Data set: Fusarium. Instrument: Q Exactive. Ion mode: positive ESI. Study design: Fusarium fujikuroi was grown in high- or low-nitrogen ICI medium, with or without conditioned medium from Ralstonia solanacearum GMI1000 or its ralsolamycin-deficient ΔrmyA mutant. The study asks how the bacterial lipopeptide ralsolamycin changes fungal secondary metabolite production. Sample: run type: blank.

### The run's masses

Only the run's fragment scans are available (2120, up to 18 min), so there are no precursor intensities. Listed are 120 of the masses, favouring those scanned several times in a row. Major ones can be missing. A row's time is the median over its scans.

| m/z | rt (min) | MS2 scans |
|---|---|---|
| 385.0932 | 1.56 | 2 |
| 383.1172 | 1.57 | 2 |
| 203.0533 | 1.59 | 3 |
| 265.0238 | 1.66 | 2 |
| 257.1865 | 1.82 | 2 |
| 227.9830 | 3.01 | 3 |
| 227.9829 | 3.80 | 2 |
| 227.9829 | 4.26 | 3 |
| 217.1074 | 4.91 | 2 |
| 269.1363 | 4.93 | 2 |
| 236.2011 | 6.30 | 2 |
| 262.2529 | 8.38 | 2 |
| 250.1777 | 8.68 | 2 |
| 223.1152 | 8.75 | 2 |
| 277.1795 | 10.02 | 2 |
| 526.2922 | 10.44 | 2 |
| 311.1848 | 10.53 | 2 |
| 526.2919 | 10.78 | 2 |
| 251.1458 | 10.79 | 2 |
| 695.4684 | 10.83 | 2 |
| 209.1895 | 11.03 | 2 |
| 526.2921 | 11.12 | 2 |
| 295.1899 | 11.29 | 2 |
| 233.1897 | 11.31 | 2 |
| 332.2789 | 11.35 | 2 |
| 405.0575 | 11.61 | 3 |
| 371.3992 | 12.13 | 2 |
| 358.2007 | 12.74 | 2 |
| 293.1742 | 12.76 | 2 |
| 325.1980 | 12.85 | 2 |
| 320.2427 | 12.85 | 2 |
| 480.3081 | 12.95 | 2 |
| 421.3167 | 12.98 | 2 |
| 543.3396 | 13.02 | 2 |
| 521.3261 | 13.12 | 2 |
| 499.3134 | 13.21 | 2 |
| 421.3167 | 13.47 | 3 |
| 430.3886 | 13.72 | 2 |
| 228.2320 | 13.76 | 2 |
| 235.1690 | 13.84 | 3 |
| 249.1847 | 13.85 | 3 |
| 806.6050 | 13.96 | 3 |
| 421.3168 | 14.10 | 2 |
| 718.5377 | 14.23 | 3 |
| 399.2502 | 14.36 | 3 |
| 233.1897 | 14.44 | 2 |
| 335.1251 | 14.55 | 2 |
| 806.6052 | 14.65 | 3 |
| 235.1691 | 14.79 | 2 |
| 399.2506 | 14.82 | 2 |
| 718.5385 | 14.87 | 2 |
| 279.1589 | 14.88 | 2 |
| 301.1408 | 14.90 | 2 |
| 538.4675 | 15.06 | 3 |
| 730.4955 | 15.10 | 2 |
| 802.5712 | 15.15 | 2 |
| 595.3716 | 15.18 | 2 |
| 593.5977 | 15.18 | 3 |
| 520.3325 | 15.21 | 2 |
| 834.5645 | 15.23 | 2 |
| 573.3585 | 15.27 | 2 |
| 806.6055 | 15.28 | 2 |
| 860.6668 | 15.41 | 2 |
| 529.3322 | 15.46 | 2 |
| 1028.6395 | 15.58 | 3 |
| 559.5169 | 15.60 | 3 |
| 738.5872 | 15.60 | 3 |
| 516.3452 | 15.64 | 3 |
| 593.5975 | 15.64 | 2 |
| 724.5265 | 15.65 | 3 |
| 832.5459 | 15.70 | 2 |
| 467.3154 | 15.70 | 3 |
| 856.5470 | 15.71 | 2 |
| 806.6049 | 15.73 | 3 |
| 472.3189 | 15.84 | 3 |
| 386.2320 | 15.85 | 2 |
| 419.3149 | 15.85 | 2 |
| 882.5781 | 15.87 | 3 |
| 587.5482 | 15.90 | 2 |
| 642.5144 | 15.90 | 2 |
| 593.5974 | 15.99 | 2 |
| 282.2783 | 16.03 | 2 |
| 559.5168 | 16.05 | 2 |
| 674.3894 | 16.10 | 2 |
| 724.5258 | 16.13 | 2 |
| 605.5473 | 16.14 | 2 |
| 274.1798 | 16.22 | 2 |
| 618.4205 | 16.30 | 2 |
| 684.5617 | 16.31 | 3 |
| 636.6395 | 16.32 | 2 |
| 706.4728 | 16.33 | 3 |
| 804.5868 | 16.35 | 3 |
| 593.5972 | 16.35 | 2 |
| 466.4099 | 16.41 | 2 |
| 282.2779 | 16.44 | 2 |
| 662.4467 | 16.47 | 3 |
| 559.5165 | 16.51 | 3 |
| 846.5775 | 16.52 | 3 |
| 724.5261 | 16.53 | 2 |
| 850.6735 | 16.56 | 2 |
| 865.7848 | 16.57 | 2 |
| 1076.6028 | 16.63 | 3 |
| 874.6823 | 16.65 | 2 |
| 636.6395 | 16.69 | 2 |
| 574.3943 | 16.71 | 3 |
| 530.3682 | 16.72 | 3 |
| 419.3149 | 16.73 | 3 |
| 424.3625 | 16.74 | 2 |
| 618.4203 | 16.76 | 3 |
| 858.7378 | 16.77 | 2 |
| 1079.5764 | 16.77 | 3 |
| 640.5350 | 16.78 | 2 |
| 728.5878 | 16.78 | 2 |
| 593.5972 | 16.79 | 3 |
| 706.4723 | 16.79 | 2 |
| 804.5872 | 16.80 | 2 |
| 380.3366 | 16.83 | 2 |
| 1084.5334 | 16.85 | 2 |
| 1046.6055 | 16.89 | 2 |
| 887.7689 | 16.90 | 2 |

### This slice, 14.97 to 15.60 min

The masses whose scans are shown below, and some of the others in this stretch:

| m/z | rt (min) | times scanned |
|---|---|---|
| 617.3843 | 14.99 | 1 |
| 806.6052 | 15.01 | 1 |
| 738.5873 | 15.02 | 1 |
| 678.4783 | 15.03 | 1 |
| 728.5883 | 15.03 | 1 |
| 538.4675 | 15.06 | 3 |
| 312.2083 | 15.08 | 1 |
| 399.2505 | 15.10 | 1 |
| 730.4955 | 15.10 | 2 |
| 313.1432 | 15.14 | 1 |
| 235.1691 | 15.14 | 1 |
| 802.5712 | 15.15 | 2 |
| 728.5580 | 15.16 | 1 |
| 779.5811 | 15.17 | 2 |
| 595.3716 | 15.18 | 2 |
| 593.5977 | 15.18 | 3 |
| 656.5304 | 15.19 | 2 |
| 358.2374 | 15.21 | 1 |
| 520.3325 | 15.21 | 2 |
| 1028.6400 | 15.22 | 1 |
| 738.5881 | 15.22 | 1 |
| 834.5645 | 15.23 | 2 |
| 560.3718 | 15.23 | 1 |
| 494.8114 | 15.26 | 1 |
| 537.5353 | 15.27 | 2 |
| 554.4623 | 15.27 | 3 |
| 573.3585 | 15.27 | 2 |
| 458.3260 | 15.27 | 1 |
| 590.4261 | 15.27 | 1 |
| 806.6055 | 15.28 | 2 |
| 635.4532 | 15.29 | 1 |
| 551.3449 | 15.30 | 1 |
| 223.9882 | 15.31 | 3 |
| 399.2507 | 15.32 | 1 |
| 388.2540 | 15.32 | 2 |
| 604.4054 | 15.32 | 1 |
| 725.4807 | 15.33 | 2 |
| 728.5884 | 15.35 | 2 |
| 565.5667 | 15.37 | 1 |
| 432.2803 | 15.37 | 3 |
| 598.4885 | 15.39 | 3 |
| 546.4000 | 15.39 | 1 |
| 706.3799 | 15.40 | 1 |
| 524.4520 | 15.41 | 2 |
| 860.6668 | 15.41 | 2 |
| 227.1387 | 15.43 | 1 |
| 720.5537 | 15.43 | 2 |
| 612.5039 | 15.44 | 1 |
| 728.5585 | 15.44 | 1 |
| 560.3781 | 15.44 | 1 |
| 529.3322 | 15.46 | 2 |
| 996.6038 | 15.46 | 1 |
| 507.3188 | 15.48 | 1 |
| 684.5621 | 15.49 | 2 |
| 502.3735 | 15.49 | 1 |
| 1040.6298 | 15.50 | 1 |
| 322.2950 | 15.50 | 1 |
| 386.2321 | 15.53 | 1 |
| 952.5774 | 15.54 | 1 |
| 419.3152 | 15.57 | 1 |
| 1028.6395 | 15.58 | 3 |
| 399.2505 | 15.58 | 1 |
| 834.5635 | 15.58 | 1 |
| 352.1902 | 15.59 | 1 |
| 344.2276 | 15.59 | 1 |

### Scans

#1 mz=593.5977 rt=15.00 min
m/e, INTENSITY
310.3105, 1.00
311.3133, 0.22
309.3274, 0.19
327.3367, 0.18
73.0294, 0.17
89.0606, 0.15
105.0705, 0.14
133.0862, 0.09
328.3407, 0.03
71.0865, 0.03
Likely CCCCCCCCCCCCCCCCCC(=O)NCCNC(=O)CCCCCCCCCCCCCCCCC or a close isomer (C38H76N2O2, [M+H]+). (p = 0.73). Likely class: Fatty Acyls.
Annotated peaks:
327.3367 = C20H43N2O+
310.3105 = C20H40NO+
309.3274 = C20H41N2+
105.0705 = C8H9+
73.0294 = C3H5O2+

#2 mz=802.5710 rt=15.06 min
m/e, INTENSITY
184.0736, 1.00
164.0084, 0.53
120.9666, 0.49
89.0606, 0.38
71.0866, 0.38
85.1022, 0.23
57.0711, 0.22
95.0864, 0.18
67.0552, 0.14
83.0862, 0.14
Ion formula probably C45H82NNaO7P+. (p = 0.77). Likely class: Glycerophospholipids.
Annotated peaks:
164.0084 = C2H8NNaO4P+
95.0864 = C7H11+
85.1022 = C6H13+
83.0862 = C6H11+
71.0866 = C5H11+
67.0552 = C5H7+
57.0711 = C4H9+

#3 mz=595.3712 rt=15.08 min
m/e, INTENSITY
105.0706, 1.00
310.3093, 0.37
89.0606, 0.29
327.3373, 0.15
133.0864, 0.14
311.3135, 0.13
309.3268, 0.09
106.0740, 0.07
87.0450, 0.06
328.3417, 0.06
Fragments with one fitting formula: 133.0864 C6H13O3+, 105.0706 C8H9+, 89.0606 C4H9O2+, 87.0450 C4H7O2+. Possible markers: 89.0606 (polyethylene glycol unit).

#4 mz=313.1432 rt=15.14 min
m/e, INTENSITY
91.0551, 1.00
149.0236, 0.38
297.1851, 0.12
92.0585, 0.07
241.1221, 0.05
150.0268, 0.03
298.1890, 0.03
Ion formula C19H21O4+; adduct and structure open. (p = 1.00). Likely class: Benzene and substituted derivatives.
Annotated peaks:
241.1221 = C16H17O2+ (C3H4O2 lost)
149.0236 = C8H5O3+
91.0551 = C7H7+

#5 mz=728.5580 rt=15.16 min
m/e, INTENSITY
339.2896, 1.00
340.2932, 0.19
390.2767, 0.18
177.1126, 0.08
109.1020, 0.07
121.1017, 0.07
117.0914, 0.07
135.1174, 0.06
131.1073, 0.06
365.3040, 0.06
Ion C41H79NO7P+, likely [M+H]+ of C41H78NO7P; structure open. (p = 0.94). Likely class: Glycerophospholipids.
Annotated peaks:
390.2767 = C20H41NO4P+
339.2896 = C21H39O3+
135.1174 = C10H15+
131.1073 = C7H15O2+
121.1017 = C9H13+
117.0914 = C6H13O2+
109.1020 = C8H13+

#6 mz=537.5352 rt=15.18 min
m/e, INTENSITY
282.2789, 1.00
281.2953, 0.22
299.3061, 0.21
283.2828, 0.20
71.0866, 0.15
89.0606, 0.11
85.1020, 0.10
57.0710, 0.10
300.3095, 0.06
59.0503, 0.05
Tentatively N-[2-(hexadecanoylamino)ethyl]hexadecanamide, CCCCCCCCCCCCCCCC(=O)NCCNC(=O)CCCCCCCCCCCCCCC or a related isomer (C34H68N2O2, [M+H]+). (p = 0.62). Likely class: Fatty Acyls.
Annotated peaks:
299.3061 = C18H39N2O+
282.2789 = C18H36NO+
281.2953 = C18H37N2+
85.1020 = C6H13+
71.0866 = C5H11+
59.0503 = C3H7O+
57.0710 = C4H9+

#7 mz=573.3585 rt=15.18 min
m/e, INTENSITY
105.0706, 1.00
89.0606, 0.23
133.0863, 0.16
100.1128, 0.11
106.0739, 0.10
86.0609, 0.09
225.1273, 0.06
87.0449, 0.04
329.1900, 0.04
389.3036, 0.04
Fragments with one fitting formula: 105.0706 C8H9+, 100.1128 C6H14N+, 89.0606 C4H9O2+, 86.0609 C4H8NO+. Possible markers: 89.0606 (polyethylene glycol unit).

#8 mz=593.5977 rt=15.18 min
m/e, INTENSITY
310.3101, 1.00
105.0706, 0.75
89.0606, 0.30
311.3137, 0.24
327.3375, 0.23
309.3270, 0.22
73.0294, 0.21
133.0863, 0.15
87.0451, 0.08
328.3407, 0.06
Tentatively CCCCCCCCCCCCCCCCCC(=O)NCCNC(=O)CCCCCCCCCCCCCCCCC or a related isomer (C38H76N2O2, [M+H]+). (p = 0.59).
Annotated peaks:
327.3375 = C20H43N2O+
310.3101 = C20H40NO+
309.3270 = C20H41N2+
105.0706 = C8H9+
87.0451 = C4H7O2+
73.0294 = C3H5O2+

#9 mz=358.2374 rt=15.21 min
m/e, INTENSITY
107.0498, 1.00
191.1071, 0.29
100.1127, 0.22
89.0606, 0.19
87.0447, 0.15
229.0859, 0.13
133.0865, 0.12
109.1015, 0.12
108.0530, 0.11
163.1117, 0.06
Ion formula C22H32NO3+; adduct and structure open. (p = 1.00).
Annotated peaks:
229.0859 = C14H13O3+
191.1071 = C12H15O2+
163.1117 = C11H15O+
109.1015 = C8H13+
107.0498 = C7H7O+
87.0447 = C4H7O2+

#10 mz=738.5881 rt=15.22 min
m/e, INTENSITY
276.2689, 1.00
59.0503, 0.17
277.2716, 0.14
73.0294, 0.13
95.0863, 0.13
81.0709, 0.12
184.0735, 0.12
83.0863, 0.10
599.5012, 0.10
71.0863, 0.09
Probably HexCer 37:3;O2, C43H79NO8, as [M+H]+. (p = 0.86).
Annotated peaks:
276.2689 = C19H34N+
95.0863 = C7H11+
83.0863 = C6H11+
81.0709 = C6H9+
73.0294 = C3H5O2+
71.0863 = C5H11+
59.0503 = C3H7O+

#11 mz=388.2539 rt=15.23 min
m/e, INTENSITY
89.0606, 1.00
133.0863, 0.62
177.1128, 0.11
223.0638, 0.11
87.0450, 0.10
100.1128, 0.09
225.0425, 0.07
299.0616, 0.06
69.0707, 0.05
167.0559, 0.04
Likely Octaethylene glycol, OCCOCCOCCOCCOCCOCCOCCOCCO or a close isomer (C16H34O9, [M+NH4]+). (p = 0.90). Likely class: Organooxygen compounds.
Structure candidates for C16H34O9 [M+NH4]+, most likely first:
44% Octaethylene glycol, OCCOCCOCCOCCOCCOCCOCCOCCO
56% none of these
Annotated peaks:
177.1128 = C8H17O4+
167.0559 = C5H11O6+
133.0863 = C6H13O3+
89.0606 = C4H9O2+
87.0450 = C4H7O2+
69.0707 = C5H9+

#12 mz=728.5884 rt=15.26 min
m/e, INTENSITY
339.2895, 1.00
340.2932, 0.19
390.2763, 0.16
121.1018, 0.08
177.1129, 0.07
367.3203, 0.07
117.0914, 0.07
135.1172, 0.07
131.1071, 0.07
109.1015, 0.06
Ion formula probably C38H82NO11+. This spectrum alone may not be enough to confirm it. (p = 0.69).
Structure candidates for C38H78O11 [M+NH4]+, most likely first:
24% CCCCCCCCCCCCCCCCCCOCCOCCOCCOCCOCCOCCOCCOCCOCCOCCO
76% none of these
Annotated peaks:
390.2763 = C24H38O4+•
367.3203 = C23H43O3+
339.2895 = C21H39O3+
135.1172 = C10H15+
131.1071 = C7H15O2+
121.1018 = C9H13+
117.0914 = C6H13O2+
109.1015 = C8H13+

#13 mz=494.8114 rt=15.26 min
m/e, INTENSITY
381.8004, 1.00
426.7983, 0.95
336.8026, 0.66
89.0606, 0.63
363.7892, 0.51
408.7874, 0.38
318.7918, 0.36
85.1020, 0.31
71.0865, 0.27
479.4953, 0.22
Likely inorganic or metal-containing ion. (p = 0.80)

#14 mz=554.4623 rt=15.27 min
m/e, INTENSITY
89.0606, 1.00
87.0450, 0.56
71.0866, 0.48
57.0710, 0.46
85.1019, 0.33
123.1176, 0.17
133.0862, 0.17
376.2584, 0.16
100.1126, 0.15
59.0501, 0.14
Ion C29H64NO8+, likely [M+NH4]+ of C29H60O8; structure open. (p = 0.98). Likely class: Organooxygen compounds.
Structure candidates for C29H60O8 [M+NH4]+, most likely first:
19% CCCCCCCCCCCCOCC(C)OCC(C)OCC(C)OCCOCCOCCOCCO
5% CCCCCCCCCCCCCOCC(C)OCC(C)OCCOCCOCCOCCOCCO
5% CCCCCCCCCCCCOCCOCCOCCOCCOCCOCCOCCOC(C)C
4% CCCCCCCCCCCCCCCOCCOCCOCCOCCOCCOCCOCCO
67% none of these
Annotated peaks:
123.1176 = C9H15+
87.0450 = C4H7O2+
85.1019 = C6H13+
71.0866 = C5H11+
59.0501 = C3H7O+
57.0710 = C4H9+

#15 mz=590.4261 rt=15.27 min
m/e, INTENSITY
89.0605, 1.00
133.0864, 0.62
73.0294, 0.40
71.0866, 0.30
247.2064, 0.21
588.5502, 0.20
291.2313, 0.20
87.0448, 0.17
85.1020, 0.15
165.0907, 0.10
Ion formula C31H60NO9+; adduct and structure open. (p = 1.00). Likely class: Phenol ethers.
Annotated peaks:
247.2064 = C17H27O+
165.0907 = C10H13O2+
87.0448 = C4H7O2+
85.1020 = C6H13+
73.0294 = C3H5O2+
71.0866 = C5H11+

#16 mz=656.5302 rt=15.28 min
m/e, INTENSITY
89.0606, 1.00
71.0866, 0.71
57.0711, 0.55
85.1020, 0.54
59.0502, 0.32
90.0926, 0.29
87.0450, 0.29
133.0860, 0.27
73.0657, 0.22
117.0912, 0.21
Ion formula C34H74NO10+; adduct and structure open. (p = 1.00). Likely class: Organooxygen compounds.
Annotated peaks:
117.0912 = C6H13O2+
87.0450 = C4H7O2+
85.1020 = C6H13+
73.0657 = C4H9O+
71.0866 = C5H11+
59.0502 = C3H7O+
57.0711 = C4H9+

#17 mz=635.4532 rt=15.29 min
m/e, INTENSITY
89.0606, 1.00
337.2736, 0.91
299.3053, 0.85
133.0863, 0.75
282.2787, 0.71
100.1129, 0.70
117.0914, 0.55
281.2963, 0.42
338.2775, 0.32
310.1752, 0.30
Ion formula probably C33H64NO10+. The selected precursor is its M+1 isotope peak. (p = 0.63)

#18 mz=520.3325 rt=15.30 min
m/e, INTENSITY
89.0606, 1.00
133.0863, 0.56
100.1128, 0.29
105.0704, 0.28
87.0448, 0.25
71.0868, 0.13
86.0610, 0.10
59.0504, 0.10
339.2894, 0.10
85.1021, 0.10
Ion formula probably C22H50NO12+. (p = 0.79). Likely class: Organooxygen compounds.
Annotated peaks:
339.2894 = C21H39O3+
133.0863 = C6H13O3+
105.0704 = C8H9+
89.0606 = C4H9O2+
87.0448 = C4H7O2+
85.1021 = C6H13+

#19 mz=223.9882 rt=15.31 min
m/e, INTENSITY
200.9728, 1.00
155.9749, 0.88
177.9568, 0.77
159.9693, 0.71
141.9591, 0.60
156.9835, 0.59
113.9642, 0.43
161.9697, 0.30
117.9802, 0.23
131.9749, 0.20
Likely inorganic or metal-containing ion. (p = 0.80)

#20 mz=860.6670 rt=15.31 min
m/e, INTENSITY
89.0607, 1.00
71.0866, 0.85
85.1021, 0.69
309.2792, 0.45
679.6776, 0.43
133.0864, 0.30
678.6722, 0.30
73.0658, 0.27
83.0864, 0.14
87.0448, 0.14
Ion formula probably C44H94NO14+. This spectrum alone may not be enough to confirm it. (p = 0.61).
Annotated peaks:
309.2792 = C20H37O2+
133.0864 = C6H13O3+
89.0607 = C4H9O2+
87.0448 = C4H7O2+
85.1021 = C6H13+
83.0864 = C6H11+
73.0658 = C4H9O+
71.0866 = C5H11+

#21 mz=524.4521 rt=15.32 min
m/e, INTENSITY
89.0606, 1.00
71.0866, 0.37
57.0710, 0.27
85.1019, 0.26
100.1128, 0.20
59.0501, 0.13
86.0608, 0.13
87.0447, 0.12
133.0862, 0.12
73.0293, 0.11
Tentatively CCCCCCCCCCCCCCCCOCCOCCOCCOCCOCCOCCO or a related isomer (C28H58O7, [M+NH4]+). (p = 0.52).
Structure candidates for C28H58O7 [M+NH4]+, most likely first:
16% CCCCCCCCCCCCCCCCOCCOCCOCCOCCOCCOCCO
6% CCCCCCCCCCCCCCOCC(C)OCC(C)OCCOCCOCCOCCO
5% CCCCCCCCCCCCOCC(C)OCC(C)OCC(C)OCC(C)OCCOCCO
3% CCCCCCCCCCCCCOCC(C)OCC(C)OCC(C)OCCOCCOCCO
70% none of these
Annotated peaks:
87.0447 = C4H7O2+
85.1019 = C6H13+
73.0293 = C3H5O2+
71.0866 = C5H11+
59.0501 = C3H7O+
57.0710 = C4H9+

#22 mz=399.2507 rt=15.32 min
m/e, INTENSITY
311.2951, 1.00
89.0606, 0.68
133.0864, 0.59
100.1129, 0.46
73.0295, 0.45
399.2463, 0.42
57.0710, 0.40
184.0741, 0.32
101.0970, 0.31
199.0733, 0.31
Fragments with one fitting formula: 133.0864 C6H13O3+, 101.0970 C6H13O+, 100.1129 C6H14N+, 89.0606 C4H9O2+, 73.0295 C3H5O2+. Possible markers: 133.0864 (polyethylene glycol unit), 89.0606 (polyethylene glycol unit).

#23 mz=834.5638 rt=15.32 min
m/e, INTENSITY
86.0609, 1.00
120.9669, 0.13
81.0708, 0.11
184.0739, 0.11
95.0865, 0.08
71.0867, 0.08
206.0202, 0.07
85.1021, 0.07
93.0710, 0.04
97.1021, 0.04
Fragments with one fitting formula: 95.0865 C7H11+, 86.0609 C4H8NO+, 85.1021 C6H13+, 81.0708 C6H9+.

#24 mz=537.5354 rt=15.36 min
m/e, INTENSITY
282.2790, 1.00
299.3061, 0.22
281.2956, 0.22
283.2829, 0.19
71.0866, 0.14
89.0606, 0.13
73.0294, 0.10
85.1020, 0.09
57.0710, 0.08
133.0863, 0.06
Tentatively N-[2-(hexadecanoylamino)ethyl]hexadecanamide, CCCCCCCCCCCCCCCC(=O)NCCNC(=O)CCCCCCCCCCCCCCC or a related isomer (C34H68N2O2, [M+H]+). (p = 0.62). Likely class: Fatty Acyls.
Annotated peaks:
299.3061 = C18H39N2O+
282.2790 = C18H36NO+
281.2956 = C18H37N2+
85.1020 = C6H13+
73.0294 = C3H5O2+
71.0866 = C5H11+
57.0710 = C4H9+

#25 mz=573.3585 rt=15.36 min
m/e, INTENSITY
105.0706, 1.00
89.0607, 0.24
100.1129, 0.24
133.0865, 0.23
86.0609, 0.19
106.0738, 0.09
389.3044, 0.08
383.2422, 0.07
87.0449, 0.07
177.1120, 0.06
Fragments with one fitting formula: 133.0865 C6H13O3+, 105.0706 C8H9+, 100.1129 C6H14N+, 89.0607 C4H9O2+, 87.0449 C4H7O2+, 86.0609 C4H8NO+. Possible markers: 133.0865 (polyethylene glycol unit), 89.0607 (polyethylene glycol unit).

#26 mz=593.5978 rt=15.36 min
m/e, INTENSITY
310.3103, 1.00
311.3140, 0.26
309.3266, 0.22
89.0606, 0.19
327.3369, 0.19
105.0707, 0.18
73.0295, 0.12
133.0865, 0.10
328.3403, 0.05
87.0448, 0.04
Tentatively CCCCCCCCCCCCCCCCCC(=O)NCCNC(=O)CCCCCCCCCCCCCCCCC or a related isomer (C38H76N2O2, [M+H]+). (p = 0.61).
Annotated peaks:
327.3369 = C20H43N2O+
310.3103 = C20H40NO+
309.3266 = C20H41N2+
105.0707 = C8H9+
73.0295 = C3H5O2+

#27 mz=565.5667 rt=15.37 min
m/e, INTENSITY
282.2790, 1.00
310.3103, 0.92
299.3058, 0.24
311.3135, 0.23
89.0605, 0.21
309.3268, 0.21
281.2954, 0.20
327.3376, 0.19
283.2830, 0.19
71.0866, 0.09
Likely N-[2-(hexadecanoylamino)ethyl]octadecanamide, CCCCCCCCCCCCCCCCCC(=O)NCCNC(=O)CCCCCCCCCCCCCCC or a close isomer (C36H72N2O2, [M+H]+). (p = 0.72).
Annotated peaks:
327.3376 = C20H43N2O+
310.3103 = C20H40NO+
309.3268 = C20H41N2+
299.3058 = C18H39N2O+
282.2790 = C18H36NO+
281.2954 = C18H37N2+
71.0866 = C5H11+

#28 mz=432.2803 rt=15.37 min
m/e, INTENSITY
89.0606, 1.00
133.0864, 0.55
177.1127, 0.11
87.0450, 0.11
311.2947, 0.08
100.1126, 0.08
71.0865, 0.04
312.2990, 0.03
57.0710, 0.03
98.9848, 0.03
Tentatively Nonaethylene glycol, OCCOCCOCCOCCOCCOCCOCCOCCOCCO (C18H38O10, [M+NH4]+). (p = 0.67). Likely class: Organooxygen compounds.
Structure candidates for C18H38O10 [M+NH4]+, most likely first:
67% Nonaethylene glycol, OCCOCCOCCOCCOCCOCCOCCOCCOCCO
33% none of these
Annotated peaks:
177.1127 = C8H17O4+
133.0864 = C6H13O3+
89.0606 = C4H9O2+
87.0450 = C4H7O2+
71.0865 = C5H11+

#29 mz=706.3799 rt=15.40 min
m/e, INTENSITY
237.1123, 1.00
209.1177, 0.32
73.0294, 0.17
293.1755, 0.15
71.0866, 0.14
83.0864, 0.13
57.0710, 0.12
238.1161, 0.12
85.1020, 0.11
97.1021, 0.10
Fragments with one fitting formula: 97.1021 C7H13+, 85.1020 C6H13+, 83.0864 C6H11+, 73.0294 C3H5O2+, 71.0866 C5H11+.

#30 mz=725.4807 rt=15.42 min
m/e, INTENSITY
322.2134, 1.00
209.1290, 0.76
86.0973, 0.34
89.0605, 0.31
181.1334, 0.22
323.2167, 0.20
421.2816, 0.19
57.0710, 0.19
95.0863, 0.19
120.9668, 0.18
Fragments with one fitting formula: 95.0863 C7H11+, 89.0605 C4H9O2+, 86.0973 C5H12N+. Possible markers: 89.0605 (polyethylene glycol unit), 86.0973 (leucine or isoleucine immonium).

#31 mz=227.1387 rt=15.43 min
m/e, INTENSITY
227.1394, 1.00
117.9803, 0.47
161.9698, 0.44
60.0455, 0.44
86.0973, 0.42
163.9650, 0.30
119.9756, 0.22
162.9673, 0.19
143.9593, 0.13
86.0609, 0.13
Ion C11H19N2O3+, likely [M+H]+ of C11H18N2O3; structure open.

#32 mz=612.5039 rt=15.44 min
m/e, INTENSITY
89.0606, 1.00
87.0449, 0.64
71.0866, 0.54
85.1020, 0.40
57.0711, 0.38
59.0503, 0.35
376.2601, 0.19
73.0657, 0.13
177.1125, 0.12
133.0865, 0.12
Tentatively CCCCCCCCCCCCCCCCOCCOCCOCCOCCOCCOCCOCCOCCO or a related isomer (C32H66O9, [M+NH4]+). (p = 0.52). Likely class: Organooxygen compounds.
Structure candidates for C32H66O9 [M+NH4]+, most likely first:
24% CCCCCCCCCCCCCCCCOCCOCCOCCOCCOCCOCCOCCOCCO
8% CCCCCCCCCCCCCCOCC(C)OCC(C)OCCOCCOCCOCCOCCOCCO
3% CCCCCCCCCCCCCCCOCC(C)OCCOCCOCCOCCOCCOCCOCCO
65% none of these
Annotated peaks:
87.0449 = C4H7O2+
85.1020 = C6H13+
73.0657 = C4H9O+
71.0866 = C5H11+
59.0503 = C3H7O+

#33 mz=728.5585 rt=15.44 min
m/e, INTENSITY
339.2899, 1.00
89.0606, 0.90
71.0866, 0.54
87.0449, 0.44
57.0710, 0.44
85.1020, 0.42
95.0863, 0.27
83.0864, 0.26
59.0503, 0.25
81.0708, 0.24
Probably PE O-36:3, C41H78NO7P, as [M+H]+. (p = 0.89).
Annotated peaks:
339.2899 = C21H39O3+
95.0863 = C7H11+
87.0449 = C4H7O2+
85.1020 = C6H13+
83.0864 = C6H11+
81.0708 = C6H9+
71.0866 = C5H11+
59.0503 = C3H7O+
57.0710 = C4H9+

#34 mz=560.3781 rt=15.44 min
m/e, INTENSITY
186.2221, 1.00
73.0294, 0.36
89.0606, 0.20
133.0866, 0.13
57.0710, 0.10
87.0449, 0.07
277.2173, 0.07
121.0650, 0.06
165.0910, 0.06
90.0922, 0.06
Ion formula probably C29H54NO9+. (p = 0.63).
Annotated peaks:
277.2173 = C18H29O2+
186.2221 = C12H28N+
165.0910 = C10H13O2+
133.0866 = C6H13O3+
121.0650 = C8H9O+
90.0922 = C4H12NO+
89.0606 = C4H9O2+
87.0449 = C4H7O2+
73.0294 = C3H5O2+
57.0710 = C4H9+

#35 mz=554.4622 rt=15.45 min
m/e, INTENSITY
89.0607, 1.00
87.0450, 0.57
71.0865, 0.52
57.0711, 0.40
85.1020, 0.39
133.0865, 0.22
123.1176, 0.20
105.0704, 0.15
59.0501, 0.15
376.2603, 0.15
Ion C29H64NO8+, likely [M+NH4]+ of C29H60O8; structure open. (p = 0.99). Likely class: Organooxygen compounds.
Structure candidates for C29H60O8 [M+NH4]+, most likely first:
19% CCCCCCCCCCCCOCC(C)OCC(C)OCC(C)OCCOCCOCCOCCO
5% CCCCCCCCCCCCCOCC(C)OCC(C)OCCOCCOCCOCCOCCO
5% CCCCCCCCCCCCOCCOCCOCCOCCOCCOCCOCCOC(C)C
4% CCCCCCCCCCCCCCCOCCOCCOCCOCCOCCOCCOCCO
67% none of these
Annotated peaks:
123.1176 = C9H15+
105.0704 = C8H9+
87.0450 = C4H7O2+
85.1020 = C6H13+
71.0865 = C5H11+
59.0501 = C3H7O+

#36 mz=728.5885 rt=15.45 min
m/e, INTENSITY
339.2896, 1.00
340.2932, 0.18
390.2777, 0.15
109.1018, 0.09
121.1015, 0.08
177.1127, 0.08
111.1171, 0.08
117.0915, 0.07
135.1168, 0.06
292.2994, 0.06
Ion formula probably C38H82NO11+. This spectrum alone may not be enough to confirm it. (p = 0.63).
Structure candidates for C38H78O11 [M+NH4]+, most likely first:
21% CCCCCCCCCCCCCCCCCCOCCOCCOCCOCCOCCOCCOCCOCCOCCOCCO
79% none of these
Annotated peaks:
390.2777 = C24H38O4+•
339.2896 = C21H39O3+
292.2994 = C20H38N+
135.1168 = C10H15+
121.1015 = C9H13+
117.0915 = C6H13O2+
111.1171 = C8H15+
109.1018 = C8H13+

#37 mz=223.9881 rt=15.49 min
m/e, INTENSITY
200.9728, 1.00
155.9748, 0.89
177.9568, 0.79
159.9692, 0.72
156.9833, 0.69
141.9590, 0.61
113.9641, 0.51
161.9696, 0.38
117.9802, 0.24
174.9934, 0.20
Likely inorganic or metal-containing ion. (p = 0.80)

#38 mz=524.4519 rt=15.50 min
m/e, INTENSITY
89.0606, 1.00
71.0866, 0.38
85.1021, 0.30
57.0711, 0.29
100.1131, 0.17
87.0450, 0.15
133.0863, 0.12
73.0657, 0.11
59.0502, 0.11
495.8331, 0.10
Ion C28H62NO7+, likely [M+NH4]+ of C28H58O7; structure open. (p = 0.94). Likely class: Organooxygen compounds.
Structure candidates for C28H58O7 [M+NH4]+, most likely first:
16% CCCCCCCCCCCCOCC(C)OCC(C)OCC(C)OCC(C)OCCOCCO
84% none of these
Annotated peaks:
87.0450 = C4H7O2+
85.1021 = C6H13+
73.0657 = C4H9O+
71.0866 = C5H11+
59.0502 = C3H7O+

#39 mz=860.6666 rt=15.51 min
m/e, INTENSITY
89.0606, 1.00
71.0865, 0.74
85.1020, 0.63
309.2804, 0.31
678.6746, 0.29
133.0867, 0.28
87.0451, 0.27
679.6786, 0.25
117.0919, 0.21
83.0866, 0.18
Fragments with one fitting formula: 133.0867 C6H13O3+, 117.0919 C6H13O2+, 89.0606 C4H9O2+, 87.0451 C4H7O2+, 85.1020 C6H13+, 83.0866 C6H11+, 71.0865 C5H11+. Possible markers: 133.0867 (polyethylene glycol unit), 89.0606 (polyethylene glycol unit).

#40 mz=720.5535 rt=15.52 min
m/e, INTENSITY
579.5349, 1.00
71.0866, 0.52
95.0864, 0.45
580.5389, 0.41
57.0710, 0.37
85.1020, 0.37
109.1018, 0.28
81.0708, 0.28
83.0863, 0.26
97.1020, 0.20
Ion formula C39H79NO8P+; adduct and structure open. (p = 1.00). Likely class: Glycerophospholipids.
Annotated peaks:
579.5349 = C37H71O4+
109.1018 = C8H13+
97.1020 = C7H13+
95.0864 = C7H11+
85.1020 = C6H13+
83.0863 = C6H11+
81.0708 = C6H9+
71.0866 = C5H11+
57.0710 = C4H9+

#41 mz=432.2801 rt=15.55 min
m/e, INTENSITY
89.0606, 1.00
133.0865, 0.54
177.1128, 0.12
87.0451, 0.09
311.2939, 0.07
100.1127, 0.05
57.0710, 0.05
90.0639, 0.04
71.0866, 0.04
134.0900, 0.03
[M+NH4]+ of C18H38O10, probably Nonaethylene glycol, OCCOCCOCCOCCOCCOCCOCCOCCOCCO. (p = 0.86). Likely class: Organooxygen compounds.
Structure candidates for C18H38O10 [M+NH4]+, most likely first:
86% Nonaethylene glycol, OCCOCCOCCOCCOCCOCCOCCOCCOCCO
14% none of these
Annotated peaks:
177.1128 = C8H17O4+ (piece *CCOCCOCCOCCO)
133.0865 = C6H13O3+ (piece *CCOCCOCCO)
89.0606 = C4H9O2+ (piece *CCOCCO)
87.0451 = C4H7O2+
71.0866 = C5H11+
57.0710 = C4H9+

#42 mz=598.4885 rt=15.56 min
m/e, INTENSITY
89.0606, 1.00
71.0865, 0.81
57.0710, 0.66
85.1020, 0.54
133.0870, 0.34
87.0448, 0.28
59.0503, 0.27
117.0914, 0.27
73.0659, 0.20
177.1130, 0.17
Ion C31H68NO9+, likely [M+NH4]+ of C31H64O9; structure open. (p = 0.97). Likely class: Organooxygen compounds.
Annotated peaks:
117.0914 = C6H13O2+
87.0448 = C4H7O2+
85.1020 = C6H13+
73.0659 = C4H9O+
71.0865 = C5H11+
59.0503 = C3H7O+
57.0710 = C4H9+

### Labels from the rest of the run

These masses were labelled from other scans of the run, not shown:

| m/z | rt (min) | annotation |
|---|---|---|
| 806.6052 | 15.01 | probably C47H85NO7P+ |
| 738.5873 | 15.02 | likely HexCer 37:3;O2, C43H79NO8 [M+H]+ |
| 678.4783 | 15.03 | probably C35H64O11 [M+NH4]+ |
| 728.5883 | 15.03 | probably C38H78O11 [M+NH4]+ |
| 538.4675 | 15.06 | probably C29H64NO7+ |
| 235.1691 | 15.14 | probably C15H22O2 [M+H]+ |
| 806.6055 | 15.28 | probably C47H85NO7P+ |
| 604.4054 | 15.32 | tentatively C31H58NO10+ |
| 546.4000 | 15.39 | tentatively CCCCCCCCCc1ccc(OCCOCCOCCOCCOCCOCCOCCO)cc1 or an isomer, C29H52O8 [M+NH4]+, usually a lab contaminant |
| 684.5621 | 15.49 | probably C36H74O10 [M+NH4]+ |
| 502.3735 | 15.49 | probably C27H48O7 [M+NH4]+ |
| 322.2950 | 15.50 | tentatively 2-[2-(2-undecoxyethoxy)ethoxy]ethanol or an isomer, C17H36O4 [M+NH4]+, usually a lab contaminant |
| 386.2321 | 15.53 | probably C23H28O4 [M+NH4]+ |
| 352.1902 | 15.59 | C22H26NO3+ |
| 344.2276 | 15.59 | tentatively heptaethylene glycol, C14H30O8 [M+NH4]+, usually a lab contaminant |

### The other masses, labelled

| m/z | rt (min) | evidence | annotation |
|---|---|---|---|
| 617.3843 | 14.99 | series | likely a PEG-type polymer or detergent, one of a series with steps of C2H4O |
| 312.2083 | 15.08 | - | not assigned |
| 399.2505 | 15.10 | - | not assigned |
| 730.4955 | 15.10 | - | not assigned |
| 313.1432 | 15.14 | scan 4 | C19H21O4+ |
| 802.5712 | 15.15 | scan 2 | tentatively C45H82NNaO7P+ |
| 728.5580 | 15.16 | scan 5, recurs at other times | probably C41H78NO7P [M+H]+ (perhaps background, or a peak's tail) |
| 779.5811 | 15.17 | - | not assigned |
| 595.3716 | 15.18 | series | likely a PEG-type polymer or detergent, one of a series with steps of C2H4O |
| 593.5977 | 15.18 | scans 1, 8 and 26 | likely CCCCCCCCCCCCCCCCCC(=O)NCCNC(=O)CCCCCCCCCCCCCCCCC or an isomer, C38H76N2O2 [M+H]+, usually a lab contaminant |
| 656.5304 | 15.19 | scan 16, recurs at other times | C34H74NO10+ (perhaps background, or a peak's tail) |
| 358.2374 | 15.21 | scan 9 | C22H32NO3+ |
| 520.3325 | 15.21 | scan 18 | tentatively C22H50NO12+ |
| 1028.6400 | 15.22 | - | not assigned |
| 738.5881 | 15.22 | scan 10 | likely HexCer 37:3;O2, C43H79NO8 [M+H]+ |
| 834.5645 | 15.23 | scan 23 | not assigned |
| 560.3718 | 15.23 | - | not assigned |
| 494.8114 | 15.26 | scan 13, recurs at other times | probably an inorganic or metal-containing ion (perhaps background, or a peak's tail) |
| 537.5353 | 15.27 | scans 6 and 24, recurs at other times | tentatively N-[2-(hexadecanoylamino)ethyl]hexadecanamide or an isomer, C34H68N2O2 [M+H]+, usually a lab contaminant (perhaps background, or a peak's tail) |
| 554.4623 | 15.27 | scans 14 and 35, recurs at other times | probably C29H60O8 [M+NH4]+ (perhaps background, or a peak's tail) |
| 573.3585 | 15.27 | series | likely a PEG-type polymer or detergent, one of a series with steps of C2H4O |
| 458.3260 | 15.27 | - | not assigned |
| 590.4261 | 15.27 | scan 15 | C31H60NO9+ |
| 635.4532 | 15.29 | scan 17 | perhaps an isotope peak of C33H64NO10+ |
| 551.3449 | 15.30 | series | likely a PEG-type polymer or detergent, one of a series with steps of C2H4O |
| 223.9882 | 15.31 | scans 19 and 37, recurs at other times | probably an inorganic or metal-containing ion (perhaps background, or a peak's tail) |
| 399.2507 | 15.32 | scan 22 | not assigned |
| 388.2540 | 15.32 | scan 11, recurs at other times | likely Octaethylene glycol or an isomer, C16H34O9 [M+NH4]+, usually a lab contaminant (perhaps background, or a peak's tail) |
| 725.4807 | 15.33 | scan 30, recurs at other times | not assigned (perhaps background, or a peak's tail) |
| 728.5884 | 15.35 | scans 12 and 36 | tentatively C38H82NO11+ |
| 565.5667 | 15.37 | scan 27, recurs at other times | likely N-[2-(hexadecanoylamino)ethyl]octadecanamide or an isomer, C36H72N2O2 [M+H]+, usually a lab contaminant (perhaps background, or a peak's tail) |
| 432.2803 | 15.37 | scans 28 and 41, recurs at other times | likely Nonaethylene glycol, C18H38O10 [M+NH4]+, usually a lab contaminant (perhaps background, or a peak's tail) |
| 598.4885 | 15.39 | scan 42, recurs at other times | probably C31H64O9 [M+NH4]+ (perhaps background, or a peak's tail) |
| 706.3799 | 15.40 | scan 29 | not assigned |
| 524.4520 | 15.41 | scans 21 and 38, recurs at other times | tentatively CCCCCCCCCCCCCCCCOCCOCCOCCOCCOCCOCCO or an isomer, C28H58O7 [M+NH4]+, usually a lab contaminant (perhaps background, or a peak's tail) |
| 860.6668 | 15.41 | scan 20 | tentatively C44H94NO14+ |
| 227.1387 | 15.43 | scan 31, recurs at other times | probably C11H18N2O3 [M+H]+ (perhaps background, or a peak's tail) |
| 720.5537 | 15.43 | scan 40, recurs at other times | C39H79NO8P+ (perhaps background, or a peak's tail) |
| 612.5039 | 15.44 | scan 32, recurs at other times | tentatively CCCCCCCCCCCCCCCCOCCOCCOCCOCCOCCOCCOCCOCCO or an isomer, C32H66O9 [M+NH4]+, usually a lab contaminant (perhaps background, or a peak's tail) |
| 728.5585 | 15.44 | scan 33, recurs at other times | likely PE O-36:3, C41H78NO7P [M+H]+ (perhaps background, or a peak's tail) |
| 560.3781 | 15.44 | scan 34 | tentatively C29H54NO9+ |
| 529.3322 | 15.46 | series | likely a PEG-type polymer or detergent, one of a series with steps of C2H4O |
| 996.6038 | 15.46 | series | likely a PEG-type polymer or detergent, one of a series with steps of C2H4O |
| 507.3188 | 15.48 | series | likely a PEG-type polymer or detergent, one of a series with steps of C2H4O |
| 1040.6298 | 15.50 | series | likely a PEG-type polymer or detergent, one of a series with steps of C2H4O |
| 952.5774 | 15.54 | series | likely a PEG-type polymer or detergent, one of a series with steps of C2H4O |
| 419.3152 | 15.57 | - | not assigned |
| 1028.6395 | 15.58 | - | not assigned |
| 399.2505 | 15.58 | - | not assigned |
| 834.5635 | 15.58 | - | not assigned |